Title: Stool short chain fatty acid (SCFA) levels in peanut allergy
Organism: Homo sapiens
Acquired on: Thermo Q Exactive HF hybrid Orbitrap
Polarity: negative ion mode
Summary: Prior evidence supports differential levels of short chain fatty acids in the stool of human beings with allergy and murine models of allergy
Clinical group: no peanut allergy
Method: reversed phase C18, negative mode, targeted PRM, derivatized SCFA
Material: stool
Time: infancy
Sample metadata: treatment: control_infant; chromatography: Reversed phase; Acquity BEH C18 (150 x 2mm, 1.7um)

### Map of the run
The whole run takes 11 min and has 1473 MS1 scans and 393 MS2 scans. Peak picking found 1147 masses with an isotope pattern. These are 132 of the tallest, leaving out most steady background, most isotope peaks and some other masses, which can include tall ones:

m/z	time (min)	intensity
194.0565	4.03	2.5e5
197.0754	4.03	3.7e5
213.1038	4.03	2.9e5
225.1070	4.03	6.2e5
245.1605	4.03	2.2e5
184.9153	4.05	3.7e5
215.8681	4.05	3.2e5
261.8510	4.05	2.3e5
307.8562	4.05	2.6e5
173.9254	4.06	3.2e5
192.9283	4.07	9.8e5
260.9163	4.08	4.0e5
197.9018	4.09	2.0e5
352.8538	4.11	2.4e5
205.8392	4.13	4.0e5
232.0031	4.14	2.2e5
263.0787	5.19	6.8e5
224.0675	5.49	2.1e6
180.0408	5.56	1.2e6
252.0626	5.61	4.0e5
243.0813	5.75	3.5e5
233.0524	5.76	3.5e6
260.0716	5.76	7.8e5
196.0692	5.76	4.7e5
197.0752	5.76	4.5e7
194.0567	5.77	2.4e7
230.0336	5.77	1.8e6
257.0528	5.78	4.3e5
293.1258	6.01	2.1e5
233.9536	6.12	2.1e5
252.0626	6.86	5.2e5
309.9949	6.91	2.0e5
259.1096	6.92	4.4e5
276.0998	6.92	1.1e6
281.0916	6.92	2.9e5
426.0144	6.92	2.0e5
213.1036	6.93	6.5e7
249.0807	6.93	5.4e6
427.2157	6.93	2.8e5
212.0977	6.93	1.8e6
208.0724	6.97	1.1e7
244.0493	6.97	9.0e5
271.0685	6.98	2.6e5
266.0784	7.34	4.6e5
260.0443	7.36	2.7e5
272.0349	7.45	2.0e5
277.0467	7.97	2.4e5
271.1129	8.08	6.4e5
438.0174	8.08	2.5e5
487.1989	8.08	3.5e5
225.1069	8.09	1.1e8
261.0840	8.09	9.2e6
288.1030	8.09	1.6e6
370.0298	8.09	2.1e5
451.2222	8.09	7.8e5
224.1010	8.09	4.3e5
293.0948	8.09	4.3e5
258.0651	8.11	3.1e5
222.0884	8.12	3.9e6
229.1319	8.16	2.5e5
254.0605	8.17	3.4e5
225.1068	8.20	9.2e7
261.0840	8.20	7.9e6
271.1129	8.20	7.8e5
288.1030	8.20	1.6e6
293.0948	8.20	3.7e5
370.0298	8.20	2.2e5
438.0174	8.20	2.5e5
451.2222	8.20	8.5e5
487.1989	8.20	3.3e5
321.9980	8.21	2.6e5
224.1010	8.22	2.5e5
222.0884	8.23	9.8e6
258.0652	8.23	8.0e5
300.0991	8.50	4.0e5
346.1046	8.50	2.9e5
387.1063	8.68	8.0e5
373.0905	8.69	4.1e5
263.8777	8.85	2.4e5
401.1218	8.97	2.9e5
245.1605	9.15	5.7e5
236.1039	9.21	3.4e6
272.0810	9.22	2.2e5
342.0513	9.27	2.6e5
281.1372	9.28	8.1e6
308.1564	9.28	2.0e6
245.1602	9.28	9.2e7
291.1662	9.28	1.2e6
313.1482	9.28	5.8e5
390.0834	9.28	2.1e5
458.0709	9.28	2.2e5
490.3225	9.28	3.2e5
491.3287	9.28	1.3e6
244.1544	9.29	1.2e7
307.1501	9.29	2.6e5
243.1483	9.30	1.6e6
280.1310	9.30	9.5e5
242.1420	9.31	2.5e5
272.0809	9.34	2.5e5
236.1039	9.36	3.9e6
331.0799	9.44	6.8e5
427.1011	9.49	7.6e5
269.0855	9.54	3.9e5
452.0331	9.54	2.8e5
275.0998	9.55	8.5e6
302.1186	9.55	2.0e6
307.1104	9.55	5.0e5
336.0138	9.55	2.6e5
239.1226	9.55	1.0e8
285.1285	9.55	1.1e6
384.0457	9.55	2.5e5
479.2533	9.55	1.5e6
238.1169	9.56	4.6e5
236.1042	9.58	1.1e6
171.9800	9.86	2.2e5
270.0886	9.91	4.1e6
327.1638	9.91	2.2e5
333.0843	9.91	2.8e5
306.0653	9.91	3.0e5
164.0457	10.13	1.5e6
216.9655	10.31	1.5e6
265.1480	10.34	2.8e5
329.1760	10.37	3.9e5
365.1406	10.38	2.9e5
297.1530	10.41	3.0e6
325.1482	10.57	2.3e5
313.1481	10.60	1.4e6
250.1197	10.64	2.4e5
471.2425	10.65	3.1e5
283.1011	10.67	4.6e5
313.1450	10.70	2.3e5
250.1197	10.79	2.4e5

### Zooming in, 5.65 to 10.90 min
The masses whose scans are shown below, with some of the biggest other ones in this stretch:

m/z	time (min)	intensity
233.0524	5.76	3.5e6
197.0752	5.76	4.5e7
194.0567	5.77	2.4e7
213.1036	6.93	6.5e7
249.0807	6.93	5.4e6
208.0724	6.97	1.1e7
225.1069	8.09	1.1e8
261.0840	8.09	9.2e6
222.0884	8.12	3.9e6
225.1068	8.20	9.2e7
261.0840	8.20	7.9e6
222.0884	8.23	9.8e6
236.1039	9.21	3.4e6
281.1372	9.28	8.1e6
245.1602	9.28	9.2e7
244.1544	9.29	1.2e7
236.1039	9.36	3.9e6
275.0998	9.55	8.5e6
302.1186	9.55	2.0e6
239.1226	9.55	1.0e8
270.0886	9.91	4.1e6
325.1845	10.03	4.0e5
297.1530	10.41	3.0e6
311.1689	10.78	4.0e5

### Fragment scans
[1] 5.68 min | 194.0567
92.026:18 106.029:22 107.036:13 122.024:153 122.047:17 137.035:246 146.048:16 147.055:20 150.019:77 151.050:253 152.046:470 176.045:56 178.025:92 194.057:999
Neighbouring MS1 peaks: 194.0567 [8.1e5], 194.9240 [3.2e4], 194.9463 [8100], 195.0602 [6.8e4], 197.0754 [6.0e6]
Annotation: The ion is C8H8N3O3-. May be an in-source fragment. Estimated probability 1.00.
Annotated peaks:
  106.029 = C6H4NO-
  122.024 = C6H4NO2-
  137.035 = C6H5N2O2-
  150.019 = C7H4NO3-
  151.050 = C7H7N2O2-
  152.046 = C6H6N3O2-
  176.045 = C8H6N3O2-
  178.025 = C7H4N3O3-
  194.057 = precursor

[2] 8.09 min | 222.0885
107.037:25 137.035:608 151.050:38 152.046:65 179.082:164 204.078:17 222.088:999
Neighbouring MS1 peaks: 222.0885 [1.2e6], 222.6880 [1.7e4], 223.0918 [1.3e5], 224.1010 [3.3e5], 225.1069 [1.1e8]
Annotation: Ion C10H12N3O3-, likely [M-H]- of C10H13N3O3; structure open. Estimated probability 0.98. Class: Benzene and substituted derivatives.
Annotated peaks:
  137.035 = C6H5N2O2-
  151.050 = C7H7N2O2-
  152.046 = C6H6N3O2-
  179.082 = C9H11N2O2-
  222.088 = precursor
Chance of each structure for C10H13N3O3 [M-H]-:
  N'-(4-nitrophenyl)butanehydrazide, CCCC(=O)NNc1ccc([N+](=O)[O-])cc1: 11%
  2-methyl-N'-(3-nitrophenyl)propanehydrazide, CC(C)C(=O)NNc1cccc([N+](=O)[O-])c1: 5%
  CC(C)C(=O)NNc1ccc([N+](=O)[O-])cc1 (in silico): 3%
  none of these: 81%

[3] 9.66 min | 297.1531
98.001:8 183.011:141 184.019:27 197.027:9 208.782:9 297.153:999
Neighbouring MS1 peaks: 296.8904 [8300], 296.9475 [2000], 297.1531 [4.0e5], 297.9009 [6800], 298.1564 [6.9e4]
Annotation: Ion C16H25O3S-, likely [M-H]- of C16H26O3S; structure open. Estimated probability 0.99. Class: Benzene and substituted derivatives.
Annotated peaks:
  183.011 = C8H7O3S-
  184.019 = C8H8O3S-•
  197.027 = C9H9O3S-
  297.153 = precursor
Chance of each structure for C16H26O3S [M-H]-:
  4-decan-3-ylbenzenesulfonic acid, CCCCCCCC(CC)c1ccc(S(=O)(=O)O)cc1: 19%
  4-decan-2-ylbenzenesulfonic acid, CCCCCCCCC(C)c1ccc(S(=O)(=O)O)cc1: 7%
  4-decylbenzenesulfonic acid, CCCCCCCCCCc1ccc(S(=O)(=O)O)cc1: 5%
  4-decan-5-ylbenzenesulfonic acid, CCCCCC(CCCC)c1ccc(S(=O)(=O)O)cc1: 4%
  C10-LAS, CCCCCCC(CCC)c1ccc(S(=O)(=O)O)cc1: 4%
  none of these: 61%

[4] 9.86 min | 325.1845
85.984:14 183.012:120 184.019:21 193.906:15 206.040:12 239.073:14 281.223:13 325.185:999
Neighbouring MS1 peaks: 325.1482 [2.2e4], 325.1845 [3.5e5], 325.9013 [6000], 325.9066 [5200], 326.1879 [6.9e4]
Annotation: Ion C18H29O3S-, likely [M-H]- of C18H30O3S; structure open. Estimated probability 0.94.
Annotated peaks:
  183.012 = C8H7O3S-
  184.019 = C8H8O3S-•
  239.073 = C12H15O3S-
  325.185 = precursor
Chance of each structure for C18H30O3S [M-H]-:
  4-dodecan-6-ylbenzenesulfonic acid, CCCCCCC(CCCCC)c1ccc(S(=O)(=O)O)cc1: 24%
  4-dodecan-3-ylbenzenesulfonic acid, CCCCCCCCCC(CC)c1ccc(S(=O)(=O)O)cc1: 13%
  4-dodecan-5-ylbenzenesulfonic acid, CCCCCCCC(CCCC)c1ccc(S(=O)(=O)O)cc1: 11%
  Dodecylbenzenesulfonic acid, CCCCCCCCCCCCc1ccc(S(=O)(=O)O)cc1: 5%
  4-dodecan-4-ylbenzenesulfonic acid, CCCCCCCCC(CCC)c1ccc(S(=O)(=O)O)cc1: 4%
  none of these: 43%

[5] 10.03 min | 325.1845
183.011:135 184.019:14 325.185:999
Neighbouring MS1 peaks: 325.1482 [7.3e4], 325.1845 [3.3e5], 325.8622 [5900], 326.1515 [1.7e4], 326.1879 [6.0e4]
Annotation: Ion C18H29O3S-, likely [M-H]- of C18H30O3S; structure open. Estimated probability 1.00. Class: Benzene and substituted derivatives.
Annotated peaks:
  183.011 = C8H7O3S-
  184.019 = C8H8O3S-•
  325.185 = precursor
Chance of each structure for C18H30O3S [M-H]-:
  4-dodecan-3-ylbenzenesulfonic acid, CCCCCCCCCC(CC)c1ccc(S(=O)(=O)O)cc1: 17%
  4-dodecan-6-ylbenzenesulfonic acid, CCCCCCC(CCCCC)c1ccc(S(=O)(=O)O)cc1: 12%
  4-dodecan-2-ylbenzenesulfonic acid, CCCCCCCCCCC(C)c1ccc(S(=O)(=O)O)cc1: 6%
  Dodecylbenzenesulfonic acid, CCCCCCCCCCCCc1ccc(S(=O)(=O)O)cc1: 5%
  none of these: 60%

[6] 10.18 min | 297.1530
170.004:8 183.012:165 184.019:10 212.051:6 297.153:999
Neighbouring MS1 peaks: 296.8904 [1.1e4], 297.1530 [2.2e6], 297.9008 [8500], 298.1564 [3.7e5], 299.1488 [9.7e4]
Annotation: Ion C16H25O3S-, likely [M-H]- of C16H26O3S; structure open. Estimated probability 1.00. Class: Benzene and substituted derivatives.
Annotated peaks:
  183.012 = C8H7O3S-
  297.153 = precursor
Chance of each structure for C16H26O3S [M-H]-:
  4-decan-3-ylbenzenesulfonic acid, CCCCCCCC(CC)c1ccc(S(=O)(=O)O)cc1: 19%
  4-decan-2-ylbenzenesulfonic acid, CCCCCCCCC(C)c1ccc(S(=O)(=O)O)cc1: 7%
  4-decylbenzenesulfonic acid, CCCCCCCCCCc1ccc(S(=O)(=O)O)cc1: 5%
  4-decan-5-ylbenzenesulfonic acid, CCCCCC(CCCC)c1ccc(S(=O)(=O)O)cc1: 4%
  C10-LAS, CCCCCCC(CCC)c1ccc(S(=O)(=O)O)cc1: 4%
  none of these: 61%

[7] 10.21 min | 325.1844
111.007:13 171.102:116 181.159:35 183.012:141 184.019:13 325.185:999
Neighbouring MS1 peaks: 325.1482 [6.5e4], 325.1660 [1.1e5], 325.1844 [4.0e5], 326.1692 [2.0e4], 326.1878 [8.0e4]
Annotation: Ion C18H29O3S-, likely [M-H]- of C18H30O3S; structure open. Estimated probability 0.98.
Annotated peaks:
  171.102 = C9H15O3-
  181.159 = C12H21O-
  183.012 = C8H7O3S-
  325.185 = precursor
Chance of each structure for C18H30O3S [M-H]-:
  4-dodecan-3-ylbenzenesulfonic acid, CCCCCCCCCC(CC)c1ccc(S(=O)(=O)O)cc1: 24%
  Dodecylbenzenesulfonic acid, CCCCCCCCCCCCc1ccc(S(=O)(=O)O)cc1: 4%
  4-dodecan-2-ylbenzenesulfonic acid, CCCCCCCCCCC(C)c1ccc(S(=O)(=O)O)cc1: 4%
  none of these: 68%

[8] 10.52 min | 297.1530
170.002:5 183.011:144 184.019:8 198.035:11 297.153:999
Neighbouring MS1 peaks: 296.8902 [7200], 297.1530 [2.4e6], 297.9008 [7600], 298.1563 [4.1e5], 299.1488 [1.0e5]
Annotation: Ion C16H25O3S-, likely [M-H]- of C16H26O3S; structure open. Estimated probability 1.00. Class: Benzene and substituted derivatives.
Annotated peaks:
  183.011 = C8H7O3S-
  297.153 = precursor
Chance of each structure for C16H26O3S [M-H]-:
  4-decan-3-ylbenzenesulfonic acid, CCCCCCCC(CC)c1ccc(S(=O)(=O)O)cc1: 19%
  4-decan-2-ylbenzenesulfonic acid, CCCCCCCCC(C)c1ccc(S(=O)(=O)O)cc1: 7%
  4-decylbenzenesulfonic acid, CCCCCCCCCCc1ccc(S(=O)(=O)O)cc1: 5%
  4-decan-5-ylbenzenesulfonic acid, CCCCCC(CCCC)c1ccc(S(=O)(=O)O)cc1: 4%
  C10-LAS, CCCCCCC(CCC)c1ccc(S(=O)(=O)O)cc1: 4%
  none of these: 61%

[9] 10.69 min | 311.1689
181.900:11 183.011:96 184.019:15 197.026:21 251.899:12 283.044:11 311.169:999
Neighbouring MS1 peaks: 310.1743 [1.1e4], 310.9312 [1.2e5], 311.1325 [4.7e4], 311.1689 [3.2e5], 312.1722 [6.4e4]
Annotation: Ion C17H27O3S-, likely [M-H]- of C17H28O3S; structure open. Estimated probability 0.96. Class: Benzene and substituted derivatives.
Annotated peaks:
  183.011 = C8H7O3S-
  184.019 = C8H8O3S-•
  197.026 = C9H9O3S-
  311.169 = precursor
Chance of each structure for C17H28O3S [M-H]-:
  4-undecan-3-ylbenzenesulfonic acid, CCCCCCCCC(CC)c1ccc(S(=O)(=O)O)cc1: 13%
  4-undecan-6-ylbenzenesulfonic acid, CCCCCC(CCCCC)c1ccc(S(=O)(=O)O)cc1: 11%
  C11-LAS, CCCCCCC(CCCC)c1ccc(S(=O)(=O)O)cc1: 7%
  4-undecan-2-ylbenzenesulfonic acid, CCCCCCCCCC(C)c1ccc(S(=O)(=O)O)cc1: 7%
  none of these: 62%

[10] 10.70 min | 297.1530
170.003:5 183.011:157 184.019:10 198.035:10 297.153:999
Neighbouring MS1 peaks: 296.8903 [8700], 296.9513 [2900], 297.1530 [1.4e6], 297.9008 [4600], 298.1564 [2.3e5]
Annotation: Ion C16H25O3S-, likely [M-H]- of C16H26O3S; structure open. Estimated probability 1.00. Class: Benzene and substituted derivatives.
Annotated peaks:
  183.011 = C8H7O3S-
  297.153 = precursor
Chance of each structure for C16H26O3S [M-H]-:
  4-decan-3-ylbenzenesulfonic acid, CCCCCCCC(CC)c1ccc(S(=O)(=O)O)cc1: 19%
  4-decan-2-ylbenzenesulfonic acid, CCCCCCCCC(C)c1ccc(S(=O)(=O)O)cc1: 7%
  4-decylbenzenesulfonic acid, CCCCCCCCCCc1ccc(S(=O)(=O)O)cc1: 5%
  4-decan-5-ylbenzenesulfonic acid, CCCCCC(CCCC)c1ccc(S(=O)(=O)O)cc1: 4%
  C10-LAS, CCCCCCC(CCC)c1ccc(S(=O)(=O)O)cc1: 4%
  none of these: 61%

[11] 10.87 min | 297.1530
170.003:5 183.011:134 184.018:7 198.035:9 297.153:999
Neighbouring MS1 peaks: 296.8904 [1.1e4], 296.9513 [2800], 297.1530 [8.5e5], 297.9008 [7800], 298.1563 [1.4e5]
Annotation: Ion C16H25O3S-, likely [M-H]- of C16H26O3S; structure open. Estimated probability 1.00. Class: Benzene and substituted derivatives.
Annotated peaks:
  183.011 = C8H7O3S-
  297.153 = precursor
Chance of each structure for C16H26O3S [M-H]-:
  4-decan-3-ylbenzenesulfonic acid, CCCCCCCC(CC)c1ccc(S(=O)(=O)O)cc1: 19%
  4-decan-2-ylbenzenesulfonic acid, CCCCCCCCC(C)c1ccc(S(=O)(=O)O)cc1: 7%
  4-decylbenzenesulfonic acid, CCCCCCCCCCc1ccc(S(=O)(=O)O)cc1: 5%
  4-decan-5-ylbenzenesulfonic acid, CCCCCC(CCCC)c1ccc(S(=O)(=O)O)cc1: 4%
  C10-LAS, CCCCCCC(CCC)c1ccc(S(=O)(=O)O)cc1: 4%
  none of these: 61%

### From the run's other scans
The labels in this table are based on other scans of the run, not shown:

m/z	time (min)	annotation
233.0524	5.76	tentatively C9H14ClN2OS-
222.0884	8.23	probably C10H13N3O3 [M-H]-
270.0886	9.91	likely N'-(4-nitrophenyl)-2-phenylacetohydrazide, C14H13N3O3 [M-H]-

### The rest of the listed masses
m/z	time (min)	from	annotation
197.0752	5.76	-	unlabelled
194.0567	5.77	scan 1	C8H8N3O3-
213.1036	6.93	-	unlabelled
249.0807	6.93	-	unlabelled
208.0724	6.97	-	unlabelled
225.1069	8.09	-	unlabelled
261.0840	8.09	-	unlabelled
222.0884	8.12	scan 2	probably C10H13N3O3 [M-H]-
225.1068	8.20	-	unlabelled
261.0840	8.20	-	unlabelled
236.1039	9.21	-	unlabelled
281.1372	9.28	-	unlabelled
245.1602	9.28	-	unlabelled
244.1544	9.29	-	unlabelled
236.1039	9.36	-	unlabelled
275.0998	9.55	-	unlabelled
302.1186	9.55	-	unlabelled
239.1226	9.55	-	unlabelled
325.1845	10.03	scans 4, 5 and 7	probably C18H30O3S [M-H]-
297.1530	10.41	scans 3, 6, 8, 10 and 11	probably C16H26O3S [M-H]-
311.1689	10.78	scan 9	probably C17H28O3S [M-H]-